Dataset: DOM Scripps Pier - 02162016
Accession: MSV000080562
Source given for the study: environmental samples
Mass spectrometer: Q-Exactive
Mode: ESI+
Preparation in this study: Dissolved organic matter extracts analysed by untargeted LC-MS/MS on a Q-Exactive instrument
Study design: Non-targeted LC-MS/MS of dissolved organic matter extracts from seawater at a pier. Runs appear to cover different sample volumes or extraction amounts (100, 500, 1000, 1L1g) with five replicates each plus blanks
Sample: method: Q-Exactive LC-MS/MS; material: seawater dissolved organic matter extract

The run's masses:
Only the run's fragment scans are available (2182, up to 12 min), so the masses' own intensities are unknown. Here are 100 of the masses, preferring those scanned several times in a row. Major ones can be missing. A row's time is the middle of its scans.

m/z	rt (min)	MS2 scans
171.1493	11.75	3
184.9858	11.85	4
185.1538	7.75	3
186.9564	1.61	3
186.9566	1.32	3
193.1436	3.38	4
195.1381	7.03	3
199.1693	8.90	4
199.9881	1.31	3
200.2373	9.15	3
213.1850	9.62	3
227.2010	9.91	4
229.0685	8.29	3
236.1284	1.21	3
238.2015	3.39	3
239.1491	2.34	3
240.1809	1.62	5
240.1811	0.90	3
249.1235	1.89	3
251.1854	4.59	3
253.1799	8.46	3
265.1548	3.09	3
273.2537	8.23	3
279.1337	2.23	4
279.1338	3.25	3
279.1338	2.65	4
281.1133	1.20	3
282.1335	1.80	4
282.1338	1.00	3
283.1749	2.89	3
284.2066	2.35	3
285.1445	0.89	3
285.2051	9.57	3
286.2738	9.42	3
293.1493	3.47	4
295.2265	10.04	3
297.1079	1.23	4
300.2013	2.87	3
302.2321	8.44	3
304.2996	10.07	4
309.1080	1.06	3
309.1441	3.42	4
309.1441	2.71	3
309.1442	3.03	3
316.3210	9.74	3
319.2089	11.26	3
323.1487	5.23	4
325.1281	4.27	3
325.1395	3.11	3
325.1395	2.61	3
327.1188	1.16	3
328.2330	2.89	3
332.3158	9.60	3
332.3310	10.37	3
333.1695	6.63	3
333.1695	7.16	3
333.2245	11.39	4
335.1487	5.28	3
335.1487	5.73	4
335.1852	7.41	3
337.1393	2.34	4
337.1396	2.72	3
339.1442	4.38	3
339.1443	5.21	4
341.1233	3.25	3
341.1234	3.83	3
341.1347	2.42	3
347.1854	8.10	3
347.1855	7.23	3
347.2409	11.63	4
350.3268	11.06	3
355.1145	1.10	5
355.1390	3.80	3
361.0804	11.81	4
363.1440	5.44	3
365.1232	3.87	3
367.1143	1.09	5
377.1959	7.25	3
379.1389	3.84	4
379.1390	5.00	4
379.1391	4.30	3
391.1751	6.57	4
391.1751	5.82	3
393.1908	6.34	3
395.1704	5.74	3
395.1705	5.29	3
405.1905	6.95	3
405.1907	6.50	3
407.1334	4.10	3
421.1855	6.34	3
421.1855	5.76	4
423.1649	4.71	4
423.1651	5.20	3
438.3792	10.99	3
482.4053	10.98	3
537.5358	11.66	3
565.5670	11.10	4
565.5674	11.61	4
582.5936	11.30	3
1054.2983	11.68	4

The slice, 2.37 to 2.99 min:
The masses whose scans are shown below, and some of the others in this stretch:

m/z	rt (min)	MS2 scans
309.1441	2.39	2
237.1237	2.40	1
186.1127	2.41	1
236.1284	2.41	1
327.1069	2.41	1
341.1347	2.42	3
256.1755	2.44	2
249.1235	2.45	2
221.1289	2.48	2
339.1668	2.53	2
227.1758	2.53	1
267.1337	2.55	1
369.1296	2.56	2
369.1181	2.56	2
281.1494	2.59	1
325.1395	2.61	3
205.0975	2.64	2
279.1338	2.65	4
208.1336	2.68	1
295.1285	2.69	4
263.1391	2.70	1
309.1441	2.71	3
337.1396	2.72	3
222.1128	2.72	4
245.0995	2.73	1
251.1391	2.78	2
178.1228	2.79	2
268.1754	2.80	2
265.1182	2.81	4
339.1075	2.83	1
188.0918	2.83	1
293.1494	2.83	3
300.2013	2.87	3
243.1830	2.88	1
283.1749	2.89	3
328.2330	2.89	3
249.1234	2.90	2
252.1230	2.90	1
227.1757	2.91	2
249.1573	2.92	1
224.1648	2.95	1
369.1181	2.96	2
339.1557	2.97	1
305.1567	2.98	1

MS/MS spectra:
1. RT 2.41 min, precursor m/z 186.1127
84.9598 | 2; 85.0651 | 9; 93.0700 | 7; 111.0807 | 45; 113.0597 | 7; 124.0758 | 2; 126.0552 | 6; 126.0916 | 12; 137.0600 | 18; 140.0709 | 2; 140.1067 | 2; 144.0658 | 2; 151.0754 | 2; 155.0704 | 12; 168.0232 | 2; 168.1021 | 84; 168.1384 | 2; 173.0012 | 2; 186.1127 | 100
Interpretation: Composition C9H16NO3+; not identified further. (p = 1.00).
Fragment ions: m/z 85.0651 C5H9O+; m/z 93.0700 C7H9+; m/z 111.0807 C7H11O+; m/z 113.0597 C6H9O2+; m/z 126.0552 C6H8NO2+; m/z 126.0916 C7H12NO+; m/z 137.0600 C8H9O2+; m/z 155.0704 C8H11O3+; m/z 168.1021 C9H14NO2+; m/z 186.1127 C9H16NO3+ precursor

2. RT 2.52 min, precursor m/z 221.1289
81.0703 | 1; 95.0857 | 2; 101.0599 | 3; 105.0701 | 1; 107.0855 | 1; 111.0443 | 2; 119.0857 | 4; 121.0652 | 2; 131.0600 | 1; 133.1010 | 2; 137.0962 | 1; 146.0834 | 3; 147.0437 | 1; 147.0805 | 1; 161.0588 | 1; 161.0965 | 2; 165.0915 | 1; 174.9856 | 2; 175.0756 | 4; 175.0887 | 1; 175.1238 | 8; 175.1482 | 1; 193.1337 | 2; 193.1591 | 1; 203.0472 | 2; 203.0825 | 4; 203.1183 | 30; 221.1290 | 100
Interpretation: Composition C12H17N2O2+; not identified further. A better scan would help confirm this. (p = 0.96).
Fragment ions: m/z 95.0857 C7H11+; m/z 101.0599 C5H9O2+; m/z 105.0701 C8H9+; m/z 107.0855 C8H11+; m/z 111.0443 C6H7O2+; m/z 119.0857 C9H11+; m/z 121.0652 C8H9O+; m/z 131.0600 C8H7N2+; m/z 133.1010 C10H13+; m/z 146.0834 C9H10N2+•; m/z 147.0437 C9H7O2+; m/z 161.0965 C11H13O+; m/z 165.0915 C10H13O2+; m/z 175.0756 C11H11O2+; m/z 175.1238 C11H15N2+; m/z 193.1337 C11H17N2O+; m/z 203.1183 C12H15N2O+; m/z 221.1290 C12H17N2O2+ precursor

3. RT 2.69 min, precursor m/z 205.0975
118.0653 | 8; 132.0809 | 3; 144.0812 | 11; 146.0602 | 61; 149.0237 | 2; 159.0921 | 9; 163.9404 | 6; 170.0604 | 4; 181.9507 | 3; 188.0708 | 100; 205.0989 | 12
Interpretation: Putatively Tryptophan (C11H12N2O2, [M+H]+): NC(Cc1c[nH]c2ccccc12)C(=O)O Ambiguous: O=C(O)CNCc1c[nH]c2ccccc12 fits too.
Fragment ions: m/z 118.0653 C8H8N+; m/z 132.0809 C9H10N+; m/z 144.0812 C10H10N+; m/z 146.0602 C9H8NO+; m/z 159.0921 C10H11N2+; m/z 170.0604 C11H8NO+; m/z 188.0708 C11H10NO2+; m/z 205.0989 C11H13N2O2+ precursor

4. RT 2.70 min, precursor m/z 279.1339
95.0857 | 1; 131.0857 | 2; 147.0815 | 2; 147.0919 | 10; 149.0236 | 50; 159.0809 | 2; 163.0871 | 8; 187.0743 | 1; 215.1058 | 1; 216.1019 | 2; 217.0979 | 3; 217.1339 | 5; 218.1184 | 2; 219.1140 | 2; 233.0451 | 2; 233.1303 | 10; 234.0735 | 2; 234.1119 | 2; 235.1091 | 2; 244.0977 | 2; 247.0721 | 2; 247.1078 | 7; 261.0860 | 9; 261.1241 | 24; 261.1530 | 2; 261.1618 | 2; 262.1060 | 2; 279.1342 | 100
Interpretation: Composition C14H19N2O4+; not identified further. (p = 0.94).
Fragment ions: m/z 147.0919 C9H11N2+; m/z 149.0236 C8H5O3+; m/z 163.0871 C9H11N2O+; m/z 217.0979 C12H13N2O2+; m/z 217.1339 C13H17N2O+; m/z 234.1119 C13H16NO3+; m/z 247.1078 C13H15N2O3+; m/z 261.1241 C14H17N2O3+; m/z 279.1342 C14H19N2O4+ precursor

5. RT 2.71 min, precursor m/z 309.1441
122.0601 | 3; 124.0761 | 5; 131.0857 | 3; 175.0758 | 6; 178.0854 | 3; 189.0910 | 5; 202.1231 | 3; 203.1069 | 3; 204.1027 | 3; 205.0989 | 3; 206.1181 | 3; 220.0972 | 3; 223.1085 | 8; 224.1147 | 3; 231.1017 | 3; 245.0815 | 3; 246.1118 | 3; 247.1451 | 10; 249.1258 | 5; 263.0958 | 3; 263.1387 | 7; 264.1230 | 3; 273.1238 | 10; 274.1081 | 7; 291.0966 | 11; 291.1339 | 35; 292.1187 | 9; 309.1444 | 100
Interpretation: Composition C15H21N2O5+; not identified further. (p = 0.99).
Fragment ions: m/z 122.0601 C7H8NO+; m/z 124.0761 C7H10NO+; m/z 131.0857 C10H11+; m/z 175.0758 C11H11O2+; m/z 189.0910 C12H13O2+; m/z 202.1231 C13H16NO+; m/z 203.1069 C13H15O2+; m/z 204.1027 C12H14NO2+; m/z 206.1181 C12H16NO2+; m/z 220.0972 C12H14NO3+; m/z 223.1085 C11H15N2O3+; m/z 231.1017 C14H15O3+; m/z 245.0815 C14H13O4+; m/z 247.1451 C14H19N2O2+; m/z 263.1387 C14H19N2O3+; m/z 264.1230 C14H18NO4+; m/z 273.1238 C15H17N2O3+; m/z 274.1081 C15H16NO4+; m/z 291.1339 C15H19N2O4+; m/z 292.1187 C15H18NO5+; m/z 309.1444 C15H21N2O5+ precursor

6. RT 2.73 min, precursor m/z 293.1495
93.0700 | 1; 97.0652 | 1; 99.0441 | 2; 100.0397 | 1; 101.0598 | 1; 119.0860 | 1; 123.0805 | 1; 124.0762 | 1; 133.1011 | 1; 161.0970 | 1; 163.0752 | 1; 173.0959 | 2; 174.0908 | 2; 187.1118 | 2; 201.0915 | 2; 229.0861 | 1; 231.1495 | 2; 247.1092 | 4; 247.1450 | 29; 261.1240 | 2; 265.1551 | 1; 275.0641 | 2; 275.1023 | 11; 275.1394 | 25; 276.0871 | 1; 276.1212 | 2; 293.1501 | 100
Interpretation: Composition C15H21N2O4+; not identified further. (p = 0.99).
Fragment ions: m/z 99.0441 C5H7O2+; m/z 100.0397 C4H6NO2+; m/z 119.0860 C9H11+; m/z 123.0805 C8H11O+; m/z 124.0762 C7H10NO+; m/z 161.0970 C11H13O+; m/z 163.0752 C10H11O2+; m/z 173.0959 C12H13O+; m/z 174.0908 C11H12NO+; m/z 187.1118 C13H15O+; m/z 201.0915 C13H13O2+; m/z 229.0861 C14H13O3+; m/z 231.1495 C14H19N2O+; m/z 247.1450 C14H19N2O2+; m/z 261.1240 C14H17N2O3+; m/z 265.1551 C14H21N2O3+; m/z 275.1394 C15H19N2O3+; m/z 293.1501 C15H21N2O4+ precursor

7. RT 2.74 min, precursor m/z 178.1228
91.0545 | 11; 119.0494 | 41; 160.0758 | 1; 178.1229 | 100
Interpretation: Composition C11H16NO+; not identified further. (p = 0.99).
Candidates for C11H16NO [M]+, with the chance of each: trimethyl(phenacyl)azanium, C[N+](C)(C)CC(=O)c1ccccc1: 0.19; [(E)-2-(4-hydroxyphenyl)ethenyl]-trimethylazanium, C[N+](C)(C)C=Cc1ccc(O)cc1: 0.06; trimethyl-(4-methylbenzoyl)azanium, Cc1ccc(C(=O)[N+](C)(C)C)cc1: 0.06; (2-formylphenyl)methyl-trimethylazanium, C[N+](C)(C)Cc1ccccc1C=O: 0.04; something else: 0.65
Fragment ions: m/z 91.0545 C7H7+; m/z 119.0494 C8H7O+; m/z 178.1229 C11H16NO+ precursor

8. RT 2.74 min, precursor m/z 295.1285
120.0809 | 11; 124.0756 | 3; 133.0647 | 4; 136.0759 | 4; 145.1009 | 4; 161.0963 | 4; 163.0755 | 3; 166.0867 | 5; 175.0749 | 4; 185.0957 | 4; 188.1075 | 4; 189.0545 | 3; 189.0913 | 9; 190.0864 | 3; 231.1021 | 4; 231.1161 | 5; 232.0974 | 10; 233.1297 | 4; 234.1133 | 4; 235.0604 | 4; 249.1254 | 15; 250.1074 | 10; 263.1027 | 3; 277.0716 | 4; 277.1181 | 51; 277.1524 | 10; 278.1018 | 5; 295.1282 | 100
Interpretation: Tentative composition C14H19N2O5+. (p = 0.84).
Fragment ions: m/z 120.0809 C8H10N+; m/z 124.0756 C7H10NO+; m/z 133.0647 C9H9O+; m/z 136.0759 C8H10NO+; m/z 145.1009 C11H13+; m/z 161.0963 C11H13O+; m/z 163.0755 C10H11O2+; m/z 166.0867 C9H12NO2+; m/z 175.0749 C11H11O2+; m/z 185.0957 C13H13O+; m/z 188.1075 C12H14NO+; m/z 189.0545 C11H9O3+; m/z 189.0913 C12H13O2+; m/z 190.0864 C11H12NO2+; m/z 232.0974 C13H14NO3+; m/z 233.1297 C13H17N2O2+; m/z 234.1133 C13H16NO3+; m/z 235.0604 C12H11O5+; m/z 250.1074 C13H16NO4+; m/z 263.1027 C13H15N2O4+; m/z 277.1181 C14H17N2O4+; m/z 278.1018 C14H16NO5+; m/z 295.1282 C14H19N2O5+ precursor

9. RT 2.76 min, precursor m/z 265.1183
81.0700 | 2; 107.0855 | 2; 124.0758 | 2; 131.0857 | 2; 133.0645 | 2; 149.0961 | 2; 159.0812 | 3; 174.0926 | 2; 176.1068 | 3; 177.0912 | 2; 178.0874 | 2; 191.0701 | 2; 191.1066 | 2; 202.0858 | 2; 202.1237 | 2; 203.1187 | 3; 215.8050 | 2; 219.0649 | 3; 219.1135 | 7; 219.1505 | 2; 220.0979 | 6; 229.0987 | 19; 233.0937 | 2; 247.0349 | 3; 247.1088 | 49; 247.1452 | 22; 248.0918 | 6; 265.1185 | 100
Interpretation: Composition C13H17N2O4+; not identified further. (p = 0.99).
Fragment ions: m/z 107.0855 C8H11+; m/z 124.0758 C7H10NO+; m/z 159.0812 C11H11O+; m/z 176.1068 C11H14NO+; m/z 177.0912 C11H13O2+; m/z 191.1066 C12H15O2+; m/z 202.0858 C12H12NO2+; m/z 203.1187 C12H15N2O+; m/z 219.0649 C12H11O4+; m/z 219.1135 C12H15N2O2+; m/z 220.0979 C12H14NO3+; m/z 247.1088 C13H15N2O3+; m/z 248.0918 C13H14NO4+; m/z 265.1185 C13H17N2O4+ precursor

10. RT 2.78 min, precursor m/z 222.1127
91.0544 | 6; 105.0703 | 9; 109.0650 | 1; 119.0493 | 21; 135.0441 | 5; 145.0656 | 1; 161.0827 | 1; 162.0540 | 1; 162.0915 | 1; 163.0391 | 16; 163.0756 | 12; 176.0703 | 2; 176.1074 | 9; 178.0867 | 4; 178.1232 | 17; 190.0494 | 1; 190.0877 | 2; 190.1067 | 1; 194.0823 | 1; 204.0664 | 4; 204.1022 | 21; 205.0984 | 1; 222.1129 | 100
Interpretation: Composition C12H16NO3+; not identified further. (p = 1.00).
Fragment ions: m/z 91.0544 C7H7+; m/z 105.0703 C8H9+; m/z 109.0650 C7H9O+; m/z 119.0493 C8H7O+; m/z 135.0441 C8H7O2+; m/z 145.0656 C10H9O+; m/z 162.0915 C10H12NO+; m/z 163.0391 C9H7O3+; m/z 163.0756 C10H11O2+; m/z 176.0703 C10H10NO2+; m/z 176.1074 C11H14NO+; m/z 178.0867 C10H12NO2+; m/z 178.1232 C11H16NO+; m/z 194.0823 C10H12NO3+; m/z 204.1022 C12H14NO2+; m/z 222.1129 C12H16NO3+ precursor

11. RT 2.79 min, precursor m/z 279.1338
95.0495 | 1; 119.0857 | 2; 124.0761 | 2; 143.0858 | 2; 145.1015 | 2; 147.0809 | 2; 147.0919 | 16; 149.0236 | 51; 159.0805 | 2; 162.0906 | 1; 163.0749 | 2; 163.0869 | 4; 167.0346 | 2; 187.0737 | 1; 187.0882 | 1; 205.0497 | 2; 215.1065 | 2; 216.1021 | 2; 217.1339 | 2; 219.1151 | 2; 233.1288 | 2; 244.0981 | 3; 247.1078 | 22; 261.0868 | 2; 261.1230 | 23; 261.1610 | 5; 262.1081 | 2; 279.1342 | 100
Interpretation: Composition C14H19N2O4+; not identified further. (p = 0.99).
Fragment ions: m/z 124.0761 C7H10NO+; m/z 147.0809 C10H11O+; m/z 147.0919 C9H11N2+; m/z 149.0236 C8H5O3+; m/z 163.0869 C9H11N2O+; m/z 216.1021 C13H14NO2+; m/z 217.1339 C13H17N2O+; m/z 244.0981 C14H14NO3+; m/z 247.1078 C13H15N2O3+; m/z 261.1230 C14H17N2O3+; m/z 262.1081 C14H16NO4+; m/z 279.1342 C14H19N2O4+ precursor

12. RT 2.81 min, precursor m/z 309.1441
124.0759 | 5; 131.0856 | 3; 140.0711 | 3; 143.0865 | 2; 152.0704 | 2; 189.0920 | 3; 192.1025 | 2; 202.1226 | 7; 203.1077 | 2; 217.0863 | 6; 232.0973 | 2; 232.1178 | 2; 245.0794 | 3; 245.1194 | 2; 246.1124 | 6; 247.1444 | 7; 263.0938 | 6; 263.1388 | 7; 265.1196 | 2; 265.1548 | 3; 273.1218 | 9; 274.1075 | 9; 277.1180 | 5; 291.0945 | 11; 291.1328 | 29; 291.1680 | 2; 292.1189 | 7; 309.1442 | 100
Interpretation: Composition C15H21N2O5+; not identified further. (p = 0.99).
Fragment ions: m/z 124.0759 C7H10NO+; m/z 131.0856 C10H11+; m/z 140.0711 C7H10NO2+; m/z 143.0865 C11H11+; m/z 152.0704 C8H10NO2+; m/z 189.0920 C12H13O2+; m/z 192.1025 C11H14NO2+; m/z 202.1226 C13H16NO+; m/z 203.1077 C13H15O2+; m/z 217.0863 C13H13O3+; m/z 232.0973 C13H14NO3+; m/z 232.1178 C10H18NO5+; m/z 246.1124 C14H16NO3+; m/z 247.1444 C14H19N2O2+; m/z 263.1388 C14H19N2O3+; m/z 265.1196 C13H17N2O4+; m/z 265.1548 C14H21N2O3+; m/z 274.1075 C15H16NO4+; m/z 277.1180 C14H17N2O4+; m/z 292.1189 C15H18NO5+; m/z 309.1442 C15H21N2O5+ precursor

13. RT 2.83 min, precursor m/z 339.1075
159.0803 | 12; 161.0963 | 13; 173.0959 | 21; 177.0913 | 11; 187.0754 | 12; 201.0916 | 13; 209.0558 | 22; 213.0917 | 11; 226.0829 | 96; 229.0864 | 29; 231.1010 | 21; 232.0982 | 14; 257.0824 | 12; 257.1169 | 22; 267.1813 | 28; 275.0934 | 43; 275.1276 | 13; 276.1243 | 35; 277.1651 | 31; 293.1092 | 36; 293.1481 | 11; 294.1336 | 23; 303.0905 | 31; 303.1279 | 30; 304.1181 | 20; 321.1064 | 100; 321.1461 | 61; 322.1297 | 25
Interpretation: No formula scored well. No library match.

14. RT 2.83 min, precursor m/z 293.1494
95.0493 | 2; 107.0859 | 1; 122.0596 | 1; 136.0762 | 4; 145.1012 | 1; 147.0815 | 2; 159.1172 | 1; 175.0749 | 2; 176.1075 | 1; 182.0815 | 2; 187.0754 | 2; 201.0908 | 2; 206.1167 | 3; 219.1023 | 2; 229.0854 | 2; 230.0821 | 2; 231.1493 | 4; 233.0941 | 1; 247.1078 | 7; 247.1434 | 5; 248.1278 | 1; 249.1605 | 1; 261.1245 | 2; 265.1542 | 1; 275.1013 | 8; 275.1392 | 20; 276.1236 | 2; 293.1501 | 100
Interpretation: Composition C15H21N2O4+; not identified further. (p = 0.99).
Fragment ions: m/z 95.0493 C6H7O+; m/z 107.0859 C8H11+; m/z 122.0596 C7H8NO+; m/z 136.0762 C8H10NO+; m/z 145.1012 C11H13+; m/z 147.0815 C10H11O+; m/z 159.1172 C12H15+; m/z 175.0749 C11H11O2+; m/z 176.1075 C11H14NO+; m/z 182.0815 C9H12NO3+; m/z 187.0754 C12H11O2+; m/z 201.0908 C13H13O2+; m/z 219.1023 C13H15O3+; m/z 229.0854 C14H13O3+; m/z 230.0821 C13H12NO3+; m/z 231.1493 C14H19N2O+; m/z 247.1078 C13H15N2O3+; m/z 248.1278 C14H18NO3+; m/z 249.1605 C14H21N2O2+; m/z 261.1245 C14H17N2O3+; m/z 265.1542 C14H21N2O3+; m/z 275.1392 C15H19N2O3+; m/z 276.1236 C15H18NO4+; m/z 293.1501 C15H21N2O4+ precursor

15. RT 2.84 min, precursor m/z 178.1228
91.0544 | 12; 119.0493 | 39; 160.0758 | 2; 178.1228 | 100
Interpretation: Composition C11H16NO+; not identified further. (p = 0.99).
Candidates for C11H16NO [M]+, with the chance of each: trimethyl(phenacyl)azanium, C[N+](C)(C)CC(=O)c1ccccc1: 0.19; [(E)-2-(4-hydroxyphenyl)ethenyl]-trimethylazanium, C[N+](C)(C)C=Cc1ccc(O)cc1: 0.06; trimethyl-(4-methylbenzoyl)azanium, Cc1ccc(C(=O)[N+](C)(C)C)cc1: 0.06; (2-formylphenyl)methyl-trimethylazanium, C[N+](C)(C)Cc1ccccc1C=O: 0.04; something else: 0.65
Fragment ions: m/z 91.0544 C7H7+; m/z 119.0493 C8H7O+; m/z 178.1228 C11H16NO+ precursor

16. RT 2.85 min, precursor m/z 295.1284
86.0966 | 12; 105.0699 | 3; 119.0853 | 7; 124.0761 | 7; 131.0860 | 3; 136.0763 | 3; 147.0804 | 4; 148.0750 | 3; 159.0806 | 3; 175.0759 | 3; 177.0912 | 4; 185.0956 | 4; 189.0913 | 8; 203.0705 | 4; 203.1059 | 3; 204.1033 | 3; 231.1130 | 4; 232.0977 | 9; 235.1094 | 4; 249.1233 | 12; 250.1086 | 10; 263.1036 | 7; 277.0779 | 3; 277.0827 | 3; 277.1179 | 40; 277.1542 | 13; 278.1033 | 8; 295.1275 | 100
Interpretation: Neutral losses: NH3 to 278.1033, H2O to 277.1179, CH4O to 263.1036, CH2O2 to 249.1233. Small ions: 136.0763 C8H10NO+, 131.0860 C10H11+, 124.0761 C7H10NO+, 119.0853 C9H11+, 105.0699 C8H9+, 86.0966 C5H12N+. Commonly read as 86.0966 (leucine or isoleucine immonium), though other structures fit. No formula scored well. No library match.

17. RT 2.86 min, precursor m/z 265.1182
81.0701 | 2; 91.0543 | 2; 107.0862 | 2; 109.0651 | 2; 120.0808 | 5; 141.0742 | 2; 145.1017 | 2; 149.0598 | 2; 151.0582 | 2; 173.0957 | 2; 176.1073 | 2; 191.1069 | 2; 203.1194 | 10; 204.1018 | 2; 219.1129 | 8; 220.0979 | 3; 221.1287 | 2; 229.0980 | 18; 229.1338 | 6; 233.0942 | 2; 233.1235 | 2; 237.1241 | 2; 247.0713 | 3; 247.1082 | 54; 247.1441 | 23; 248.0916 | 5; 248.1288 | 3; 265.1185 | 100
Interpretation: Composition C13H17N2O4+; not identified further. (p = 1.00).
Fragment ions: m/z 120.0808 C8H10N+; m/z 204.1018 C12H14NO2+; m/z 219.1129 C12H15N2O2+; m/z 220.0979 C12H14NO3+; m/z 229.0980 C13H13N2O2+; m/z 247.1082 C13H15N2O3+; m/z 248.0916 C13H14NO4+; m/z 265.1185 C13H17N2O4+ precursor

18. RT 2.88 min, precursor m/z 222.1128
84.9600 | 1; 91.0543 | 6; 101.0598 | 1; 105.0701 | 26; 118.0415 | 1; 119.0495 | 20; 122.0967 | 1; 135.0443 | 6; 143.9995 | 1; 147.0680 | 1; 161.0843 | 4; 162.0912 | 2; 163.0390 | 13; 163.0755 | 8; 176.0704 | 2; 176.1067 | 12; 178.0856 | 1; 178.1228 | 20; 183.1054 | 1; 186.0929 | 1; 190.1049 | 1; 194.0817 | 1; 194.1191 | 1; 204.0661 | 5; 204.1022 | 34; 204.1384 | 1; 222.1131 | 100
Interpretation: Composition C12H16NO3+; not identified further. (p = 1.00).
Fragment ions: m/z 91.0543 C7H7+; m/z 105.0701 C8H9+; m/z 119.0495 C8H7O+; m/z 135.0443 C8H7O2+; m/z 161.0843 C10H11NO+•; m/z 162.0912 C10H12NO+; m/z 163.0390 C9H7O3+; m/z 163.0755 C10H11O2+; m/z 176.0704 C10H10NO2+; m/z 176.1067 C11H14NO+; m/z 178.1228 C11H16NO+; m/z 204.1022 C12H14NO2+; m/z 222.1131 C12H16NO3+ precursor

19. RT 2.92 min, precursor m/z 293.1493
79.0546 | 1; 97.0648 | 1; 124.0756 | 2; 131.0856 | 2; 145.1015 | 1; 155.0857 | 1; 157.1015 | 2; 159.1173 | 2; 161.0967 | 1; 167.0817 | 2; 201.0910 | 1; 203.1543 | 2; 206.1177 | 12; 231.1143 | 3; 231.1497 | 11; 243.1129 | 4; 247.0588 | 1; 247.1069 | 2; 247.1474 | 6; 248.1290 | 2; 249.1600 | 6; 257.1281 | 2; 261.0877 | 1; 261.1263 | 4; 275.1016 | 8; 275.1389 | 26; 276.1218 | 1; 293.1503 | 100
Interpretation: Composition C15H21N2O4+; not identified further. (p = 0.99).
Fragment ions: m/z 79.0546 C6H7+; m/z 97.0648 C6H9O+; m/z 124.0756 C7H10NO+; m/z 131.0856 C10H11+; m/z 145.1015 C11H13+; m/z 155.0857 C12H11+; m/z 157.1015 C12H13+; m/z 159.1173 C12H15+; m/z 161.0967 C11H13O+; m/z 167.0817 C8H11N2O2+; m/z 201.0910 C13H13O2+; m/z 203.1543 C13H19N2+; m/z 206.1177 C12H16NO2+; m/z 231.1497 C14H19N2O+; m/z 243.1129 C14H15N2O2+; m/z 248.1290 C14H18NO3+; m/z 249.1600 C14H21N2O2+; m/z 257.1281 C15H17N2O2+; m/z 275.1389 C15H19N2O3+; m/z 293.1503 C15H21N2O4+ precursor

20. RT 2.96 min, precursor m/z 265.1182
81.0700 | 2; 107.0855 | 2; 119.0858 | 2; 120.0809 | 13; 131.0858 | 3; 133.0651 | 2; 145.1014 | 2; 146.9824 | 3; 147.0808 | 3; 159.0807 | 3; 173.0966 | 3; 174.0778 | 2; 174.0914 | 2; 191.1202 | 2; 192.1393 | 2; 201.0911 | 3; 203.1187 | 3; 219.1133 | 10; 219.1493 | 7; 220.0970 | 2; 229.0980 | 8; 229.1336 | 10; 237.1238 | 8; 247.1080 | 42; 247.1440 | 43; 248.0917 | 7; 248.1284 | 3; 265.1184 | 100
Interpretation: Composition C13H17N2O4+; not identified further. (p = 0.99).
Fragment ions: m/z 81.0700 C6H9+; m/z 107.0855 C8H11+; m/z 119.0858 C9H11+; m/z 120.0809 C8H10N+; m/z 131.0858 C10H11+; m/z 133.0651 C9H9O+; m/z 145.1014 C11H13+; m/z 147.0808 C10H11O+; m/z 159.0807 C11H11O+; m/z 173.0966 C12H13O+; m/z 174.0914 C11H12NO+; m/z 203.1187 C12H15N2O+; m/z 219.1133 C12H15N2O2+; m/z 220.0970 C12H14NO3+; m/z 229.0980 C13H13N2O2+; m/z 237.1238 C12H17N2O3+; m/z 247.1080 C13H15N2O3+; m/z 248.0917 C13H14NO4+; m/z 265.1184 C13H17N2O4+ precursor

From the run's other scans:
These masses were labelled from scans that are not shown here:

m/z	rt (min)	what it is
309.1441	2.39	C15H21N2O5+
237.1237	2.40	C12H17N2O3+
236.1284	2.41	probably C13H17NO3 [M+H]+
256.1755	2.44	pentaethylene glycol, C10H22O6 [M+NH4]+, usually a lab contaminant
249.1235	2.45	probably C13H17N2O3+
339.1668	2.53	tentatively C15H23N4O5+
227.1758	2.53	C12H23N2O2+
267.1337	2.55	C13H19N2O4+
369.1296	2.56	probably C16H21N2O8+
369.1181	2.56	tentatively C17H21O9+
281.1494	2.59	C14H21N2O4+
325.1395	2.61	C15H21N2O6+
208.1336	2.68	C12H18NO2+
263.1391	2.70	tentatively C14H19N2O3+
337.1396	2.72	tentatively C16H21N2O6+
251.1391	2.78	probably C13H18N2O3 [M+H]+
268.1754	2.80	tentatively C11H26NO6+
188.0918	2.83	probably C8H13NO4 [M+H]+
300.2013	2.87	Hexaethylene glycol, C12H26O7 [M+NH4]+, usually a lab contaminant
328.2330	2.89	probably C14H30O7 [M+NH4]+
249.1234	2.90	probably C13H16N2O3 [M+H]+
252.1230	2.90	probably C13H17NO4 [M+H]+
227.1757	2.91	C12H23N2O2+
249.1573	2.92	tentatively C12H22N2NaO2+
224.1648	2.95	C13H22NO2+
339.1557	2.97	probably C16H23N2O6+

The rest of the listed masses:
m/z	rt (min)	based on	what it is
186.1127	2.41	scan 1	C9H16NO3+
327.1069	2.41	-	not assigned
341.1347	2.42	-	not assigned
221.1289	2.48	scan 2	probably C12H17N2O2+
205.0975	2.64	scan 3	putatively Tryptophan or an isomer, C11H12N2O2 [M+H]+
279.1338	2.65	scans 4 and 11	C14H19N2O4+
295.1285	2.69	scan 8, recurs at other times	tentatively C14H19N2O5+ (perhaps background, or a peak's tail)
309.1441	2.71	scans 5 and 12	C15H21N2O5+
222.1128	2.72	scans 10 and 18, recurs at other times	C12H16NO3+ (perhaps background, or a peak's tail)
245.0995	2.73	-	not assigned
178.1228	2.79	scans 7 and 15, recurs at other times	C11H16NO+ (perhaps background, or a peak's tail)
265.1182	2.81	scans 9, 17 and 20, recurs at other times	C13H17N2O4+ (perhaps background, or a peak's tail)
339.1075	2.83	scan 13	not assigned
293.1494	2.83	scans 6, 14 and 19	C15H21N2O4+
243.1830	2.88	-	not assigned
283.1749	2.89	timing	probably [M+H]+ of the molecule that gives 300.2013 (Hexaethylene glycol), usually a lab contaminant
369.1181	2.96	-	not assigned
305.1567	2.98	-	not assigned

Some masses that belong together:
- At 2.87 min, 2 masses probably come from one molecule, Hexaethylene glycol (C12H26O7), usually a lab contaminant: 300.2013 [M+NH4]+ and 283.1749 [M+H]+.